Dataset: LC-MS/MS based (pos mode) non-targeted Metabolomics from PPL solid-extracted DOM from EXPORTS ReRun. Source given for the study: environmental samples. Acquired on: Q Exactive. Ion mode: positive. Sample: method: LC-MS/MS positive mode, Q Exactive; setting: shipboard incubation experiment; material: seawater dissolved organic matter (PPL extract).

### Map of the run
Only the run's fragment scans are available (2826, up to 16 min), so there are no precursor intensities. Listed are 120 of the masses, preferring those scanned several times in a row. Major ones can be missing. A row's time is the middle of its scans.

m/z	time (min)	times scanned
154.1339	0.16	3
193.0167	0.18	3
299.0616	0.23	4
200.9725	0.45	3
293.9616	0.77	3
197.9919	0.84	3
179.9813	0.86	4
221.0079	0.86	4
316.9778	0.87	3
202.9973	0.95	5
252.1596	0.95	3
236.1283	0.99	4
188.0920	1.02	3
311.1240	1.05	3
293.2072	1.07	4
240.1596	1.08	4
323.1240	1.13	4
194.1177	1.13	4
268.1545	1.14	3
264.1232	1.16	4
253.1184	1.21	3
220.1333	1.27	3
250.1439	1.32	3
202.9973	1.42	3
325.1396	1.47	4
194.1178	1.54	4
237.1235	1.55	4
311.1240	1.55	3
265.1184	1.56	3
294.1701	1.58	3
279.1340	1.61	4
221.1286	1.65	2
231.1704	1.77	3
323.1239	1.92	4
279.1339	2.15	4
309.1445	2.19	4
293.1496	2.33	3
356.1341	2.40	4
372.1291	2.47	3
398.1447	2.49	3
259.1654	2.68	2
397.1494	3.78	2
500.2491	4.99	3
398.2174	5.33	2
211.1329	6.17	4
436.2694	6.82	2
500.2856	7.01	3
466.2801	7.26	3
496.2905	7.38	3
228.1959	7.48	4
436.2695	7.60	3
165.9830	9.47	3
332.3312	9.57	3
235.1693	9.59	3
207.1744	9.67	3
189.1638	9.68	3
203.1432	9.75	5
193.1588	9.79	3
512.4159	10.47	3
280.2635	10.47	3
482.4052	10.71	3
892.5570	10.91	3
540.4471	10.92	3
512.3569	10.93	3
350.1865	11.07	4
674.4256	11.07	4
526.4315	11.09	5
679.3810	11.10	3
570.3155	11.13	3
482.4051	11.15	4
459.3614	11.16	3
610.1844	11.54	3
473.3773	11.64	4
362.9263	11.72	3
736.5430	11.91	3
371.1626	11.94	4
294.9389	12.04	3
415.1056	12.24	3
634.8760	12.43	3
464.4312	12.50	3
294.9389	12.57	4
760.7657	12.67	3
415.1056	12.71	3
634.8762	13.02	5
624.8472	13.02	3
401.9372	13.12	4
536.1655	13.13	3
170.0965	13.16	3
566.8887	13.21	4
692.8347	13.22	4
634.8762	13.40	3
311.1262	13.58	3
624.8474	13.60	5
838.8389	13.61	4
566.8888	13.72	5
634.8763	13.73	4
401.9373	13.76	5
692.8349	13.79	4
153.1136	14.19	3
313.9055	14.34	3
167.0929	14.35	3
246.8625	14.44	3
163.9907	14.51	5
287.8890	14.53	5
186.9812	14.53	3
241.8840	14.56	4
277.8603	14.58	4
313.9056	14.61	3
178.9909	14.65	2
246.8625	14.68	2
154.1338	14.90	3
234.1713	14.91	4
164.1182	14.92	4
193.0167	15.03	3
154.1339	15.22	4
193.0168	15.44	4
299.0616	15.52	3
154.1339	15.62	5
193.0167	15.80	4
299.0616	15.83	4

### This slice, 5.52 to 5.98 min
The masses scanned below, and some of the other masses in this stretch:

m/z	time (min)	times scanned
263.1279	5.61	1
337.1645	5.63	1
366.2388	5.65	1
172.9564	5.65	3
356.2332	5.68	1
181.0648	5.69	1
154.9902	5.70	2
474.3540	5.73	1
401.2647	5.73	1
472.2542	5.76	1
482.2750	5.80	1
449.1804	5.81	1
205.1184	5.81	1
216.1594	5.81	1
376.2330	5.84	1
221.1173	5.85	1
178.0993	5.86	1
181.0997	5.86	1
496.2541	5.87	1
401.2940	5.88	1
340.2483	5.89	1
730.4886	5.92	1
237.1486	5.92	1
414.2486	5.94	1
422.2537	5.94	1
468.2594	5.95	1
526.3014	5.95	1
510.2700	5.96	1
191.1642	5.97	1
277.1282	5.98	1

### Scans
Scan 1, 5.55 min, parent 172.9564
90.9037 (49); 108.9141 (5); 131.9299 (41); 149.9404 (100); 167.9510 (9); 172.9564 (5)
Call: Likely inorganic or metal-containing ion.

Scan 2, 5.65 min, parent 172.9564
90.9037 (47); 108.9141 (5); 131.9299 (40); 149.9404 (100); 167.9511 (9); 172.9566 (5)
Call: Likely inorganic or metal-containing ion.

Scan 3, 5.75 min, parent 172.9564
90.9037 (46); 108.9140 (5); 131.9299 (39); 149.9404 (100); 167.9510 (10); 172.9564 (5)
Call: Likely inorganic or metal-containing ion.

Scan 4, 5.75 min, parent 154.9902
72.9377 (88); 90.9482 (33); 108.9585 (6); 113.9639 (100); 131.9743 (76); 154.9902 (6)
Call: Likely inorganic or metal-containing ion.

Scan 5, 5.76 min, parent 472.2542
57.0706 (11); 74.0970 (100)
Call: By mass alone: 74.0970 C4H12N+. Formula candidates: C23H38NO9+ 0.57.

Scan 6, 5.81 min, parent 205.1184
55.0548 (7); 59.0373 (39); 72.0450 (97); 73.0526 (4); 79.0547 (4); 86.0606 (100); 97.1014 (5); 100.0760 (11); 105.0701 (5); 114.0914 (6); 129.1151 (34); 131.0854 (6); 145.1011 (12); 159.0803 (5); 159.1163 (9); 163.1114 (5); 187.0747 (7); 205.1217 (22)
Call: Ion C8H17N2O4+, likely [M+H]+ of C8H16N2O4; structure open.
Possible structures for C8H16N2O4 [M+H]+ (probability): (8-amino-8-oxooctyl) nitrate, NC(=O)CCCCCCCO[N+](=O)[O-], p=37%; not listed, p=63%
Peak assignments: 55.0548 C4H7+; 72.0450 C3H6NO+; 79.0547 C6H7+; 86.0606 C4H8NO+; 97.1014 C7H13+; 100.0760 C5H10NO+; 114.0914 C6H12NO+ (loss of C2H5NO3)

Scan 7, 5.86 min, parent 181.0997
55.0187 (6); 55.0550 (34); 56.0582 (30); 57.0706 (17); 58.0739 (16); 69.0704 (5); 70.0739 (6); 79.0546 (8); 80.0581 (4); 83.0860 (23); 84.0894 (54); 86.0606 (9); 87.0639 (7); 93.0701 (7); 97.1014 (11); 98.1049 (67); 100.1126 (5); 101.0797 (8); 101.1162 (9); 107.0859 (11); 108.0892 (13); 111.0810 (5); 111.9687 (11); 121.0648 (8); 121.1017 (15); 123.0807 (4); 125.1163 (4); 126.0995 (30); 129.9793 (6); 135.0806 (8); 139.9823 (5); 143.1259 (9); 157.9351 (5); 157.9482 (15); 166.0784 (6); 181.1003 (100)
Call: By mass alone: 111.0810 C7H11O+, 107.0859 C8H11+, 100.1126 C6H14N+, 93.0701 C7H9+, 79.0546 C6H7+.

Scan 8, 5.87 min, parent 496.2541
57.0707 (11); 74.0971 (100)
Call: Ion formula C25H38NO9+; adduct and structure open. Likely class: Carboxylic acids and derivatives.
Possible structures for C25H37NO9 [M+H]+ (probability): CCC(C)NC(Cc1ccc(OC(=O)C(C)CC)c(OC(=O)C(C)CC)c1)(OC(=O)OC)C(=O)O, p=10%; CCC(C)NC(Cc1ccc(OC(=O)C(C)(C)C)c(OC(=O)C(C)(C)C)c1)(OC(=O)OC)C(=O)O, p=4%; CCC(C)NC(Cc1ccc(OC(=O)C(C)C)c(OC(=O)C(C)C)c1)(OC(=O)OC(C)C)C(=O)O, p=4%; CCOC(=O)OCC(C)C(c1ccc(OC(=O)C(C)(C)C)c(OC(=O)C(C)(C)C)c1)C(N)C(=O)O, p=4%; COC(=O)OC(C)C(C)C(c1ccc(OC(=O)C(C)(C)C)c(OC(=O)C(C)(C)C)c1)C(N)C(=O)O, p=3%; not listed, p=75%
Peak assignments: 57.0707 C4H9+; 74.0971 C4H12N+

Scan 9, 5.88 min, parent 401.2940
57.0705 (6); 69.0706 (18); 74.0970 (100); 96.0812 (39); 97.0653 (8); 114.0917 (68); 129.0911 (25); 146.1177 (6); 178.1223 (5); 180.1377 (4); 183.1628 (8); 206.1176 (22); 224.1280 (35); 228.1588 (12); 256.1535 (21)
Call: By mass alone: 146.1177 C7H16NO2+, 129.0911 C7H13O2+, 114.0917 C6H12NO+, 97.0653 C6H9O+, 96.0812 C6H10N+, 74.0970 C4H12N+, 57.0705 C4H9+.

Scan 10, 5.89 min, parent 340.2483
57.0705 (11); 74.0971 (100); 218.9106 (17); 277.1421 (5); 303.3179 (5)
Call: Ion formula C19H34NO4+; adduct and structure open.
Peak assignments: 57.0705 C4H9+

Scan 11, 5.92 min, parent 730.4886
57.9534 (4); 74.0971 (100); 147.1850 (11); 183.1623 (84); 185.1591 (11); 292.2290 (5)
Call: By mass alone: 74.0971 C4H12N+. Formula candidates: C42H68NO9+ 0.42.

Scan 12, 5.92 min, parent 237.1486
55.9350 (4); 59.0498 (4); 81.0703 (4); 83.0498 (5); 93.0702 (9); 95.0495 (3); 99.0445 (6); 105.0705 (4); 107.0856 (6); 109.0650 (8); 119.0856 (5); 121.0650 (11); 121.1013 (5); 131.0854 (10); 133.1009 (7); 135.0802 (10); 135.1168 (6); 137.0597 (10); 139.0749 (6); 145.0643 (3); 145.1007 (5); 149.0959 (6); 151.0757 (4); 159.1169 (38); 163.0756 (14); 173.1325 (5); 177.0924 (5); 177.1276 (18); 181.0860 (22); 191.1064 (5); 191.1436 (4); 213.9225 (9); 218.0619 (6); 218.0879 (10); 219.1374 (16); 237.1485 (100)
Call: Ion C14H21O3+, likely [M+H]+ of C14H20O3; structure open.
Peak assignments: 59.0498 C3H7O+; 81.0703 C6H9+; 83.0498 C5H7O+; 93.0702 C7H9+; 95.0495 C6H7O+; 99.0445 C5H7O2+; 105.0705 C8H9+; 107.0856 C8H11+; 109.0650 C7H9O+; 119.0856 C9H11+; 121.0650 C8H9O+; 121.1013 C9H13+; 131.0854 C10H11+; 133.1009 C10H13+; 135.0802 C9H11O+; 135.1168 C10H15+; 137.0597 C8H9O2+; 139.0749 C8H11O2+ (loss of C6H10O); 145.1007 C11H13+ (loss of C3H8O3); 149.0959 C10H13O+ (loss of C4H8O2); 151.0757 C9H11O2+ (loss of C5H10O); 159.1169 C12H15+ (loss of C2H6O3); 163.0756 C10H11O2+ (loss of C4H10O); 173.1325 C13H17+ (loss of CH2O2 + H2O); 177.0924 C11H13O2+ (loss of C3H8O); 177.1276 C12H17O+ (loss of C2H4O2); 181.0860 C10H13O3+ (loss of C4H8); 191.1064 C12H15O2+ (loss of C2H6O); 191.1436 C13H19O+ (loss of CH2O2); 237.1485 C14H21O3+ (precursor)

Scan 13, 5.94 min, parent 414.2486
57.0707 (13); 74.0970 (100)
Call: Best ion formula, uncertain: C21H36NO7+.
Peak assignments: 57.0707 C4H9+; 74.0970 C4H12N+

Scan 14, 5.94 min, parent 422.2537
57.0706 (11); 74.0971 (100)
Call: Best ion formula, uncertain: C23H36NO6+.
Peak assignments: 57.0706 C4H9+; 74.0971 C4H12N+

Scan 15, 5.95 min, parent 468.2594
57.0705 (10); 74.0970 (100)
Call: By mass alone: 74.0970 C4H12N+. Formula candidates: C24H38NO8+ 0.43.

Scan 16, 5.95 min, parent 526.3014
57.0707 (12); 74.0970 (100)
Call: By mass alone: 74.0970 C4H12N+. Formula candidates: C27H44NO9+ 0.46.

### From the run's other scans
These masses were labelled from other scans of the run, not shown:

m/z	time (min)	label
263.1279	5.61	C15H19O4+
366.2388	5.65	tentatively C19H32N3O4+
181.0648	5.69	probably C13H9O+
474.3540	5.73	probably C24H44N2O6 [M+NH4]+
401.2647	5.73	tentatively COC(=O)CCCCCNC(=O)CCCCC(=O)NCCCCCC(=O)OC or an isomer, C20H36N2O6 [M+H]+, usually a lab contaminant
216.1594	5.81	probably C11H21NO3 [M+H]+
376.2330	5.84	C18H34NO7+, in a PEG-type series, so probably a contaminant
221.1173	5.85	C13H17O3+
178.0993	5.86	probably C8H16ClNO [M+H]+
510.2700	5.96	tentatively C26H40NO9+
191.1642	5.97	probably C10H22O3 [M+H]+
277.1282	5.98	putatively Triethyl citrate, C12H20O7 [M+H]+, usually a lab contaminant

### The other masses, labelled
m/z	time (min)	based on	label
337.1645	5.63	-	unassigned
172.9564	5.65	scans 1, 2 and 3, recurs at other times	probably an inorganic or metal-containing ion (perhaps background, or a peak's tail)
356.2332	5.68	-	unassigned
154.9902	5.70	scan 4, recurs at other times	probably an inorganic or metal-containing ion (perhaps background, or a peak's tail)
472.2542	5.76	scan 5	unassigned
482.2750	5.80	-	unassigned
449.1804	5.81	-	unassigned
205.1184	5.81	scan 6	probably C8H16N2O4 [M+H]+
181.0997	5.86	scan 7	unassigned
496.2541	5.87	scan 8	C25H38NO9+
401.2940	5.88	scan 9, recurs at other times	unassigned (perhaps background, or a peak's tail)
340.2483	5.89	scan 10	C19H34NO4+
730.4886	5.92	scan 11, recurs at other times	unassigned (perhaps background, or a peak's tail)
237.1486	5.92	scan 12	probably C14H20O3 [M+H]+
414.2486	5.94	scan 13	tentatively C21H36NO7+
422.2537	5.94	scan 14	tentatively C23H36NO6+
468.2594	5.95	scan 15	unassigned
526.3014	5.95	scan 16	unassigned